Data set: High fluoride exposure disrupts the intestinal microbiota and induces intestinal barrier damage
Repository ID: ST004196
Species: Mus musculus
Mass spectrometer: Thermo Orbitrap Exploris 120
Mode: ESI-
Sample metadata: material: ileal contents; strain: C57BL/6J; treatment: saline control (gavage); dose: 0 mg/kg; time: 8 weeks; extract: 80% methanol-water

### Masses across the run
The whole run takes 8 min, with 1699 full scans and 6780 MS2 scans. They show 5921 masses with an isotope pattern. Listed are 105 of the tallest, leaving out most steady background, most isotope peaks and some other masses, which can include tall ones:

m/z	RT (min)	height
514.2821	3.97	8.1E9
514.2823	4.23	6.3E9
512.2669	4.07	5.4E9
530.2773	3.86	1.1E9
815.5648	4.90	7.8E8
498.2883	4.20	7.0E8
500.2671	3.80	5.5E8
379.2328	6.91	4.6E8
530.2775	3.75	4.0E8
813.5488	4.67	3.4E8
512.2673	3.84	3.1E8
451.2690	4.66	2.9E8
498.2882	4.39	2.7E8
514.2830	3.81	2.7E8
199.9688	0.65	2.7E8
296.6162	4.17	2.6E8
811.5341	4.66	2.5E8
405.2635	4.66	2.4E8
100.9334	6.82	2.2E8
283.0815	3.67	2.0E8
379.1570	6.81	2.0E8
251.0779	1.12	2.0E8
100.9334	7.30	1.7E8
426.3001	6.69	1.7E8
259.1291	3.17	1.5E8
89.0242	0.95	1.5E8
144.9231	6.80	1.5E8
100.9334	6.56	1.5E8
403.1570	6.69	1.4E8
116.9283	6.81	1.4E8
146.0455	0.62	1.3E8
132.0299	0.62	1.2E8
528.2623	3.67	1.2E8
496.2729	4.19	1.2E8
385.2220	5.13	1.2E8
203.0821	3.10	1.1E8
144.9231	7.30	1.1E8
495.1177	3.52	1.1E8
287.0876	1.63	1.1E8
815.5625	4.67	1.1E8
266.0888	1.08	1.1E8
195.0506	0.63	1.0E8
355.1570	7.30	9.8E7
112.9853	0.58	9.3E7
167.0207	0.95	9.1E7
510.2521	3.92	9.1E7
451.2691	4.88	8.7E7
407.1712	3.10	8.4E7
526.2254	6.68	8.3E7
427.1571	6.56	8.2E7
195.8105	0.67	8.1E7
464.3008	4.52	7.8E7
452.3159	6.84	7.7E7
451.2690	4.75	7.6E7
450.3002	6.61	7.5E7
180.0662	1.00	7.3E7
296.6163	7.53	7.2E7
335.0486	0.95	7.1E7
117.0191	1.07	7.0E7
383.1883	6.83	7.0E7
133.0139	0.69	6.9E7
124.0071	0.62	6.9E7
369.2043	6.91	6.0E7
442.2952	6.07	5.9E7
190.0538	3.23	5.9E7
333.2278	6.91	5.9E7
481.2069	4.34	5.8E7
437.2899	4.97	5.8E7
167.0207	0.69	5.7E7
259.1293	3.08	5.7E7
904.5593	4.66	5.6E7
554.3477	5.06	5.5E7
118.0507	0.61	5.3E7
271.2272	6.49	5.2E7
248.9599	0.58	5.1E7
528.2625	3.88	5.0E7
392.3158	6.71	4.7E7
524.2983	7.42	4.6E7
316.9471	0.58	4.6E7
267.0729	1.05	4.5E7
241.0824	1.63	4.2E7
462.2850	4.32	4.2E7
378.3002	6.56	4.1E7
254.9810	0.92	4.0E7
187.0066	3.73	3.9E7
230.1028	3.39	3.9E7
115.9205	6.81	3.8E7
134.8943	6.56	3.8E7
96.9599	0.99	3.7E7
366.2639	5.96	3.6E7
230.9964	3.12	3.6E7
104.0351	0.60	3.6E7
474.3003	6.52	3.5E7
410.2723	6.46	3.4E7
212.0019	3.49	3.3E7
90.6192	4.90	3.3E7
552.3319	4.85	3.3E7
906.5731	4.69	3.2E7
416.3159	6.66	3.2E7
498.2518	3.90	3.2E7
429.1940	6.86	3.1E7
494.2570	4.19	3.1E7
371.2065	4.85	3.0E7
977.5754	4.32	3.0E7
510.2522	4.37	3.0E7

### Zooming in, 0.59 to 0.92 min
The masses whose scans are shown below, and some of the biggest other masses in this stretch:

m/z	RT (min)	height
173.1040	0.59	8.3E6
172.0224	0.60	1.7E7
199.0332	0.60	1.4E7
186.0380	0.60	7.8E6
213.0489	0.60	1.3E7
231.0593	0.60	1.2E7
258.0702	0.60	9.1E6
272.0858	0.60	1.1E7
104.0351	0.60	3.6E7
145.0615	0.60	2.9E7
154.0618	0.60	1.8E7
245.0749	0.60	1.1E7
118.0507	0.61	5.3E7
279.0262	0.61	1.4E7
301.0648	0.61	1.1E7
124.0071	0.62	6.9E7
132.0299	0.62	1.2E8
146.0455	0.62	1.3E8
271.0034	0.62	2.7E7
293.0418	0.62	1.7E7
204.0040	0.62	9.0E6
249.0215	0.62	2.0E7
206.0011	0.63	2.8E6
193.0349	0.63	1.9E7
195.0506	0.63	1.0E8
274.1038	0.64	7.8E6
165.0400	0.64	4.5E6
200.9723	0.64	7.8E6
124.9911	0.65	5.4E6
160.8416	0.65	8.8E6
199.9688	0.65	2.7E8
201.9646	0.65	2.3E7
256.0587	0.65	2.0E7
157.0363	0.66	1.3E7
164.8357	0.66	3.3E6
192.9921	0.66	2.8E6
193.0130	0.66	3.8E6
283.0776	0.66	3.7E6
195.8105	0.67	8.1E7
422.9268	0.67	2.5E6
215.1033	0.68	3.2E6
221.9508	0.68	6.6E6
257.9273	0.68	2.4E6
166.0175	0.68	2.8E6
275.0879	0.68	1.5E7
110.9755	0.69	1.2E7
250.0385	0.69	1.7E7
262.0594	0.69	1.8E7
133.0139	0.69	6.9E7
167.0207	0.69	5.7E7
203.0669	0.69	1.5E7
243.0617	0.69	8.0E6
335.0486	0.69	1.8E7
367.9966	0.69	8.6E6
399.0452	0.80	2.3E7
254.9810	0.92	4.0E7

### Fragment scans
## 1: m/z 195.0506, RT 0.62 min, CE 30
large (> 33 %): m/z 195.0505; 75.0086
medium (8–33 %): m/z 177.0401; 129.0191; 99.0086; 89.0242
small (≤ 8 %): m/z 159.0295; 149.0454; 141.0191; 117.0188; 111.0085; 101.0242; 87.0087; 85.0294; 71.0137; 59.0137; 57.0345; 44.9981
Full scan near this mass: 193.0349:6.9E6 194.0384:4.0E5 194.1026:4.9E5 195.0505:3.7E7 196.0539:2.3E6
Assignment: C6H12O7, [M-H]-: Gluconic acid or an isomer (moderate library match). O=C(O)C(O)C(O)C(O)C(O)CO.
Annotated peaks:
- 195.0505: precursor
- 177.0401: C6H9O6- (H2O lost)
- 159.0295: C6H7O5- (2 H2O lost)
- 129.0191: C5H5O4-
- 99.0086: C4H3O3-
- 89.0242: C3H5O3-
- 87.0087: C3H3O3-
- 85.0294: C4H5O2-
- 75.0086: C2H3O3-
- 71.0137: C3H3O2-
- 59.0137: C2H3O2-
- 57.0345: C3H5O-

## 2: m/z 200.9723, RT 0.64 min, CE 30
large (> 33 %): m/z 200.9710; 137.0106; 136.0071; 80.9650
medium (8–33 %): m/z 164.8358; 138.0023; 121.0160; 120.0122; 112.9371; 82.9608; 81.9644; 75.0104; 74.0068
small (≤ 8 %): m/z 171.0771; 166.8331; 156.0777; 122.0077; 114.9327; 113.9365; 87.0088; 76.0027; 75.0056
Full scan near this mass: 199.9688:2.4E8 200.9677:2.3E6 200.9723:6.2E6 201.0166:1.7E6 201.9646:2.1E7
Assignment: Likely Cysteine-S-sulfate, NC(CSS(=O)(=O)O)C(=O)O (C3H7NO5S2, [M-H]-). What was isolated is the M+1 isotope of that ion.

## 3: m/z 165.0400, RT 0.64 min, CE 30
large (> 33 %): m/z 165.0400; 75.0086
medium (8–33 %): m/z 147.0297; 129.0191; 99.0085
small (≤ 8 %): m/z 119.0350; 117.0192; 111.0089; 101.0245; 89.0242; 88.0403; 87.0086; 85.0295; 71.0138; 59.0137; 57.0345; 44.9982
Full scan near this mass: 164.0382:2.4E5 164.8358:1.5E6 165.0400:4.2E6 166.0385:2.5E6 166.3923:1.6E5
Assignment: Likely Xylonic acid, O=C(O)C(O)C(O)C(O)CO (C5H10O6, [M-H]-). Likely class: Organooxygen compounds.
Annotated peaks:
- 165.0400: precursor
- 147.0297: C5H7O5- (H2O lost)
- 129.0191: C5H5O4- (2 H2O lost)
- 99.0085: C4H3O3-
- 89.0242: C3H5O3- (C2H4O3 lost)
- 87.0086: C3H3O3- (C2H6O3 lost)
- 85.0295: C4H5O2- (CH4O4 lost)
- 75.0086: C2H3O3- (C3H6O3 lost)
- 59.0137: C2H3O2- acetate or sugar cross-ring ion
- 57.0345: C3H5O-
Ranked candidates for C5H10O6 [M-H]-:
- 0.78 Xylonic acid, O=C(O)C(O)C(O)C(O)CO
- 0.22 none of these

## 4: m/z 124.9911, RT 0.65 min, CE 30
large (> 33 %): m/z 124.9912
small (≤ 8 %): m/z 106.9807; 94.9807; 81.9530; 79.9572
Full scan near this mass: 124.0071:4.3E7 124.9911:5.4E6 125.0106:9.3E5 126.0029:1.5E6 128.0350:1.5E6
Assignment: Likely Isethionic acid, O=S(=O)(O)CCO (C2H6O4S, [M-H]-). Likely class: Organic sulfonic acids and derivatives.
Annotated peaks:
- 124.9912: precursor
- 106.9807: C2H3O3S- (H2O lost)
- 94.9807: CH3O3S- (CH2O lost)
Ranked candidates for C2H6O4S [M-H]-:
- 0.87 Isethionic acid, O=S(=O)(O)CCO
- 0.13 none of these

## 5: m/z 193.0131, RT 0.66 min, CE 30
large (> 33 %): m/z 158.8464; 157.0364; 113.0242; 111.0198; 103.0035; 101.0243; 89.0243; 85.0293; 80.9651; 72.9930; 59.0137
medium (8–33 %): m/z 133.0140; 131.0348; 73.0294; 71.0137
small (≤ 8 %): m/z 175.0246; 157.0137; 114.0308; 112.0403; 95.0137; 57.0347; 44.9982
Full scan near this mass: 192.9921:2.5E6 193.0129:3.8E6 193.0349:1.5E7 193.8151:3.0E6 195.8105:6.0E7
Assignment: The ion is C4H6ClN4O3-. Likely class: Azoles. Another ion of the same compound would help confirm this. The spectrum may be mixed.
Annotated peaks:
- 157.0364: C4H5N4O3- (HCl lost)
- 114.0308: C3H4N3O2- (CH2ClNO lost)
- 111.0198: C4H3N2O2- (H3ClN2O lost)
- 72.9930: C2HO3-
- 59.0137: C2H3O2-

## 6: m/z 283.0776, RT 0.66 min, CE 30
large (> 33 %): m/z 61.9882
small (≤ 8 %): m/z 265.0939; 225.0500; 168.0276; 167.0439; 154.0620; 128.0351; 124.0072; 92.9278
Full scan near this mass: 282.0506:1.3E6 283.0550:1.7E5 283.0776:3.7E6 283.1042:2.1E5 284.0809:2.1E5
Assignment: Candidate ion formulas, none certain: C8H15N2O9-, score 0.48. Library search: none.

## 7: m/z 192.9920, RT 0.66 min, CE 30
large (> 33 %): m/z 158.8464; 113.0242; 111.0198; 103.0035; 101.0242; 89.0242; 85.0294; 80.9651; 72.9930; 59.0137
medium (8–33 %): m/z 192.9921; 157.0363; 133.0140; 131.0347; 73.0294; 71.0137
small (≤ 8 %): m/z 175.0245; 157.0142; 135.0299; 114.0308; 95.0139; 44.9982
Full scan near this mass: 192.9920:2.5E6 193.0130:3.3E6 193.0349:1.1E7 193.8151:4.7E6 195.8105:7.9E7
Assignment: Likely formula C4H6N2O5S ([M-H]-, ion C4H5N2O5S-). The spectrum may be mixed.
Annotated peaks:
- 192.9921: precursor
- 133.0140: C4H5O5- (N2S lost)
- 111.0198: C4H3N2O2- (H2O3S lost)
- 103.0035: C3H3O4- (CH2N2OS lost)
- 101.0242: C4H5O3- (N2O2S lost)
- 89.0242: C3H5O3-
- 85.0294: C4H5O2-
- 80.9651: HO3S-
- 73.0294: C3H5O2-
- 72.9930: C2HO3-
- 71.0137: C3H3O2-
- 59.0137: C2H3O2-

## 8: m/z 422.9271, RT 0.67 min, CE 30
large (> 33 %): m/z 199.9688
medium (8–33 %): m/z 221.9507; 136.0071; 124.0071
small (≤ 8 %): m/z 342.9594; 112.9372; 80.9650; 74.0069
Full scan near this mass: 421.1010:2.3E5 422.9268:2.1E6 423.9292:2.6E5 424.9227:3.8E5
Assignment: Likely inorganic or metal-containing ion.

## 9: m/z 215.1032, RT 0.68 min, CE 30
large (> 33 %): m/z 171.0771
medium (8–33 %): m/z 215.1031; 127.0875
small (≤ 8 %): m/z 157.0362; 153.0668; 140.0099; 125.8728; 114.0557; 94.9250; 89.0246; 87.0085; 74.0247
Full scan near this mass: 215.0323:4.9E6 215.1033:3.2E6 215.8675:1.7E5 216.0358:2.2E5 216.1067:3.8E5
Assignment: Likely prolylthreonine, CC(O)C(NC(=O)C1CCCN1)C(=O)O or a close isomer (C9H16N2O4, [M-H]-). Likely class: Carboxylic acids and derivatives. The spectrum may be mixed.
Annotated peaks:
- 215.1031: precursor
- 171.0771: C7H11N2O3- (C2H4O lost)
- 153.0668: C7H9N2O2- (C2H6O2 lost)
- 127.0875: C6H11N2O- (C3H4O3 lost)

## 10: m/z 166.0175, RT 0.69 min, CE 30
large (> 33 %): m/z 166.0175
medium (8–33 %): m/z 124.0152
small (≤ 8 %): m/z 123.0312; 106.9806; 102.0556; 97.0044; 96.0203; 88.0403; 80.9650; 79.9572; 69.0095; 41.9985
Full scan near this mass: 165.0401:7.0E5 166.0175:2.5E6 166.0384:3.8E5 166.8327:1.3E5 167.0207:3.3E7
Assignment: No formula scored well. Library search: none.

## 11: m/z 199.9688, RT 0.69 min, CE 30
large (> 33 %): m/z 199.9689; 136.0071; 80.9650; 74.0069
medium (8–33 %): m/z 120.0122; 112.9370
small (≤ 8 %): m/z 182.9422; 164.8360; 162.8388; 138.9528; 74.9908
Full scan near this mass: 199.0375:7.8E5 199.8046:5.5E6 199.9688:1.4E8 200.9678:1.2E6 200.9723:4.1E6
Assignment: Putatively Cysteine-S-sulfate (C3H7NO5S2, [M-H]-): S(CC(N)C(=O)O)S(=O)(=O)O.
Annotated peaks:
- 199.9689: precursor
- 136.0071: C3H6NO3S- (O2S lost)
- 120.0122: C3H6NO2S- (SO3 lost)
- 112.9370: HO3S2- (C3H5NO2 lost)
- 80.9650: HO3S-
- 74.0069: C2H4NS-

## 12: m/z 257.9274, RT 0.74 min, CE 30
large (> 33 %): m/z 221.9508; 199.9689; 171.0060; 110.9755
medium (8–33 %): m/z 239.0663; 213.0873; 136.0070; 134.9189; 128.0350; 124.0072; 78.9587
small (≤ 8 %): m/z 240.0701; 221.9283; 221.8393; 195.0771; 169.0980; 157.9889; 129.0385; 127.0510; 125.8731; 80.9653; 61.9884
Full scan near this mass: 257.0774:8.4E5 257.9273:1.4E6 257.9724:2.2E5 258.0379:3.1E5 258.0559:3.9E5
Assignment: Likely inorganic or metal-containing ion.

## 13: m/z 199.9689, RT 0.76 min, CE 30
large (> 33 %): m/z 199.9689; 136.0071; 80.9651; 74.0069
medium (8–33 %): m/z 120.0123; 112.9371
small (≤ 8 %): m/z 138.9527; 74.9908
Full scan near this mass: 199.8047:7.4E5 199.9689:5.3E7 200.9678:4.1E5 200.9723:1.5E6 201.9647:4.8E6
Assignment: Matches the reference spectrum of Cysteine-S-sulfate. Formula C3H7NO5S2, ion [M-H]-, structure NC(CSS(=O)(=O)O)C(=O)O.
Annotated peaks:
- 199.9689: precursor
- 136.0071: C3H6NO3S- (O2S lost)
- 120.0123: C3H6NO2S- (SO3 lost)
- 112.9371: HO3S2- (C3H5NO2 lost)
- 80.9651: HO3S-
- 74.0069: C2H4NS-

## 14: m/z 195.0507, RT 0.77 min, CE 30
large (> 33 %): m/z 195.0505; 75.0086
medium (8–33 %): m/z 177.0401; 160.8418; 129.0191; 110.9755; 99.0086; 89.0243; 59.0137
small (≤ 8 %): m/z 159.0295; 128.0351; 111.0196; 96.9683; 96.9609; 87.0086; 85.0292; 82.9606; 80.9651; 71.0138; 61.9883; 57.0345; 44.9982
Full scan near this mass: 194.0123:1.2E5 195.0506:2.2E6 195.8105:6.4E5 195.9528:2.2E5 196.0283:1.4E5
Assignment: The ion is C6H11O7-.
Annotated peaks:
- 195.0505: precursor
- 177.0401: C6H9O6- (H2O lost)
- 159.0295: C6H7O5- (2 H2O lost)
- 129.0191: C5H5O4-
- 99.0086: C4H3O3-
- 89.0243: C3H5O3-
- 87.0086: C3H3O3-
- 85.0292: C4H5O2-
- 75.0086: C2H3O3-
- 71.0138: C3H3O2-
- 59.0137: C2H3O2-
- 57.0345: C3H5O-
- 44.9982: CHO2-

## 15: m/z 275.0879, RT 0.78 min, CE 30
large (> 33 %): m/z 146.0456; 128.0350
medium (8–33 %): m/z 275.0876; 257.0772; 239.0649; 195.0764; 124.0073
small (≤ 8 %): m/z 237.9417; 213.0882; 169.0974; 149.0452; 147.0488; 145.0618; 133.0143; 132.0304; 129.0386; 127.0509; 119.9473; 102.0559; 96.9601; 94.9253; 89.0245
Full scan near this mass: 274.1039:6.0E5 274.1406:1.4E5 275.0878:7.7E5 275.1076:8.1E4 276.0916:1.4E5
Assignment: The ion is C10H15N2O7-. Likely class: Carboxylic acids and derivatives.
Annotated peaks:
- 275.0876: precursor
- 257.0772: C10H13N2O6- (H2O lost)
- 213.0882: C9H13N2O4- (CH2O3 lost)
- 195.0764: C9H11N2O3- (CH4O4 lost)
- 146.0456: C5H8NO4-
- 128.0350: C5H6NO3-
- 127.0509: C5H7N2O2-
- 102.0559: C4H8NO2-

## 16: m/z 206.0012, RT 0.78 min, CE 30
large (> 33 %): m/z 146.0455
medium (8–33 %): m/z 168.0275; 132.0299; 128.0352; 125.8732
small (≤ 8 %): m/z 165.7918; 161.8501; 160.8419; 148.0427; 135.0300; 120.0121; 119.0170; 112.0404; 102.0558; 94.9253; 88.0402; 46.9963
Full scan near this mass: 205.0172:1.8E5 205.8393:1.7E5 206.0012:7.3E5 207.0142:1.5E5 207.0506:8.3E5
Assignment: No formula scored well. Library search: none.

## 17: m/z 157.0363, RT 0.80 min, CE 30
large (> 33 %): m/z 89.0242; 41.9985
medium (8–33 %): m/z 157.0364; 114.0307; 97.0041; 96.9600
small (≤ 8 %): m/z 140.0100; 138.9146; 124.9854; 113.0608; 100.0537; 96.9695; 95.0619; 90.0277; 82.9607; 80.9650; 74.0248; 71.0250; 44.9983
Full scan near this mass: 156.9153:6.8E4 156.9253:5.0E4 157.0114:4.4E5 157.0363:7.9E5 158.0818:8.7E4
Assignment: The ion is C4H5N4O3-.
Annotated peaks:
- 157.0364: precursor
- 140.0100: C4H2N3O3- (NH3 lost)
- 114.0307: C3H4N3O2- (HNCO lost)
- 97.0041: C3HN2O2- (CH4N2O lost)
- 41.9985: CNO-

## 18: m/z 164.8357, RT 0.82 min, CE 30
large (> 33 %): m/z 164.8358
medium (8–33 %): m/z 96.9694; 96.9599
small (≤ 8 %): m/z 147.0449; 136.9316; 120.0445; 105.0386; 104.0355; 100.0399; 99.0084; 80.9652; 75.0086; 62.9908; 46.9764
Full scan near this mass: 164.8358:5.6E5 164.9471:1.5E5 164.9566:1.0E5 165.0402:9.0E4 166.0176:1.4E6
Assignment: No formula scored well. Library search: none.

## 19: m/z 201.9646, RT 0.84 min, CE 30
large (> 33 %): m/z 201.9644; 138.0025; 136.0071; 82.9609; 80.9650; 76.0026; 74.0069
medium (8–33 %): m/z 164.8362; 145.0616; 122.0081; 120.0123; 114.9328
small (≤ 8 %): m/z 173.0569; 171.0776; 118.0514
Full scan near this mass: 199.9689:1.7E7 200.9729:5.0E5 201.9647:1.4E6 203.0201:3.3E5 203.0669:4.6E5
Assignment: Tentative composition C3H5FNO4S2-.
Annotated peaks:
- 201.9644: precursor
- 138.0025: C3H5FNO2S- (O2S lost)
- 122.0081: C3H5FNOS- (SO3 lost)
- 114.9328: FO2S2- (C3H5NO2 lost)
- 82.9609: FO2S-
- 80.9650: HO3S-
- 74.0069: C2H4NS-

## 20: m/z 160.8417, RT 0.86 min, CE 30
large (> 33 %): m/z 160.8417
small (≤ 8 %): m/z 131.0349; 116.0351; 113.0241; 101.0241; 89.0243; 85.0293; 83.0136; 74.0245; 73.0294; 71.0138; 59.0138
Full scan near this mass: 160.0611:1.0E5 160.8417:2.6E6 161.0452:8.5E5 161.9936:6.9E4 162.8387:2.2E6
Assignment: No formula scored well. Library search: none.

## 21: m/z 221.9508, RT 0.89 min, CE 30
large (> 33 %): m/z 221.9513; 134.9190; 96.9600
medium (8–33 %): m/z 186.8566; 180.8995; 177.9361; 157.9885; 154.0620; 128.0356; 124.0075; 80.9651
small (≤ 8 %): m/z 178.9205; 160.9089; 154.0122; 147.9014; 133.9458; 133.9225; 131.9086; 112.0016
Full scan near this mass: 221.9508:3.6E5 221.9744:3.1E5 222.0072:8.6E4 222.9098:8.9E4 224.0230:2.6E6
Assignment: Likely Cysteine-S-sulfate, NC(CSS(=O)(=O)O)C(=O)O (C3H7NO5S2, [M+Na-2H]-). Another ion of the same compound would help confirm this. The spectrum may be mixed.
Annotated peaks:
- 221.9513: precursor
- 157.9885: C3H5NNaO3S- (O2S lost)
- 134.9190: NaO3S2- (C3H5NO2 lost)
- 96.9600: HO4S-
- 80.9651: HO3S-

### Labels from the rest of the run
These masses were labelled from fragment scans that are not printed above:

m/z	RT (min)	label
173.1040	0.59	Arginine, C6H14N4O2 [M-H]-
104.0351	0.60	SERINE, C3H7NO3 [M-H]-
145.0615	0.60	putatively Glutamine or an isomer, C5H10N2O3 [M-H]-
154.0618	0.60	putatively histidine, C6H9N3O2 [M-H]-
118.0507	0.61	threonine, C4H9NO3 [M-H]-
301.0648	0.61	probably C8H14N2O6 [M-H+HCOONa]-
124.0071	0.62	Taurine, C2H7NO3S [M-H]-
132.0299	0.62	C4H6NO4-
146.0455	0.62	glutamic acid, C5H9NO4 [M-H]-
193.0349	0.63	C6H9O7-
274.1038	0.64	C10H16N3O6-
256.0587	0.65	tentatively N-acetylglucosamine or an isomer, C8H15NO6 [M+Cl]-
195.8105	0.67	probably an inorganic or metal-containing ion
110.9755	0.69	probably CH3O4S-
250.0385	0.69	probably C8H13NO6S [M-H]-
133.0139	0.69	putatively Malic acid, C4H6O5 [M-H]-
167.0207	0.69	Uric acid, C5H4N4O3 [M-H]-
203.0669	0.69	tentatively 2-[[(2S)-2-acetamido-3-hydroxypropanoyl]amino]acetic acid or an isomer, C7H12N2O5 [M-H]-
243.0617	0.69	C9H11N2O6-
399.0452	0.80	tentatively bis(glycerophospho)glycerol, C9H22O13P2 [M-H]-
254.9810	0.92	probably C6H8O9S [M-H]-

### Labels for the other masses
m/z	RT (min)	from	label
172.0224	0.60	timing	probably [M-H+HCOONa]- of the molecule that gives 104.0351 (SERINE)
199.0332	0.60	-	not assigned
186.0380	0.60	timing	probably [M-H+HCOONa]- of the molecule that gives 118.0507 (threonine)
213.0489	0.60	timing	probably [M-H+HCOONa]- of the molecule that gives 145.0615 (putatively Glutamine or an isomer)
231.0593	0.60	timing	probably [2M+Na-2H]- of the molecule that gives 104.0351 (SERINE)
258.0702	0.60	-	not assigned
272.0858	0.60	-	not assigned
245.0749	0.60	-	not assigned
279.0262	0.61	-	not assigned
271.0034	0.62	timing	probably [2M+Na-2H]- of the molecule that gives 124.0071 (Taurine)
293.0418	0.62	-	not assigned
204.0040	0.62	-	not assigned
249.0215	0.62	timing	probably [2M-H]- of the molecule that gives 124.0071 (Taurine)
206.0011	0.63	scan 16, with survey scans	probably an isotope peak of 204.0040
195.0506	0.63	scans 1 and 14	tentatively Gluconic acid or an isomer, C6H12O7 [M-H]-
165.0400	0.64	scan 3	likely Xylonic acid, C5H10O6 [M-H]-
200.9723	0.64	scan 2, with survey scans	probably an isotope peak of 199.9688
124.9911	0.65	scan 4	likely Isethionic acid, C2H6O4S [M-H]-
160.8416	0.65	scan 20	not assigned
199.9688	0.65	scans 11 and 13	putatively Cysteine-S-sulfate, C3H7NO5S2 [M-H]-
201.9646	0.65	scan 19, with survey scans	probably an isotope peak of 199.9688, and not the ion that its scan alone suggests
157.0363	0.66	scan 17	C4H5N4O3-
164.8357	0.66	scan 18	not assigned
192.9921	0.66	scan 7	probably C4H6N2O5S [M-H]- (the spectrum may be mixed)
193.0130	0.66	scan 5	probably C4H6ClN4O3- (the spectrum may be mixed)
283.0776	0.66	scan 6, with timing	probably [M+NO3]- of the molecule that gives 256.0587 (tentatively N-acetylglucosamine or an isomer)
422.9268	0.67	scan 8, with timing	probably [2M+Na-2H]- of the molecule that gives 199.9688 (putatively Cysteine-S-sulfate)
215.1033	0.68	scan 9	likely prolylthreonine or an isomer, C9H16N2O4 [M-H]- (the spectrum may be mixed)
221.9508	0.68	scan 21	likely Cysteine-S-sulfate, C3H7NO5S2 [M+Na-2H]- (the spectrum may be mixed)
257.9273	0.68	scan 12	probably an inorganic or metal-containing ion
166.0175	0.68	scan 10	not assigned
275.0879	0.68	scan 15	C10H15N2O7-
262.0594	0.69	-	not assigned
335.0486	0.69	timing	probably [2M-H]- of the molecule that gives 167.0207 (Uric acid)
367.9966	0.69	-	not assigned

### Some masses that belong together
- At 0.60 min, 3 masses probably come from one molecule, SERINE (C3H7NO3): 104.0351 [M-H]-, 172.0224 [M-H+HCOONa]- and 231.0593 [2M+Na-2H]-.
- At 0.60 min, 2 masses probably come from one molecule, putatively Glutamine or an isomer (C5H10N2O3): 145.0615 [M-H]- and 213.0489 [M-H+HCOONa]-.
- At 0.61 min, 2 masses probably come from one molecule, threonine (C4H9NO3): 118.0507 [M-H]- and 186.0380 [M-H+HCOONa]-.
- At 0.62 min, 3 masses probably come from one molecule, Taurine (C2H7NO3S): 124.0071 [M-H]-, 249.0215 [2M-H]- and 271.0034 [2M+Na-2H]-.
- At 0.65 min, 2 masses probably come from one molecule, putatively Cysteine-S-sulfate (C3H7NO5S2): 199.9688 [M-H]- and 422.9268 [2M+Na-2H]-.
- At 0.65 min, 2 masses probably come from one molecule, tentatively N-acetylglucosamine or an isomer (C8H15NO6): 256.0587 [M+Cl]- and 283.0776 [M+NO3]-.
- At 0.69 min, 2 masses probably come from one molecule, Uric acid (C5H4N4O3): 167.0207 [M-H]- and 335.0486 [2M-H]-.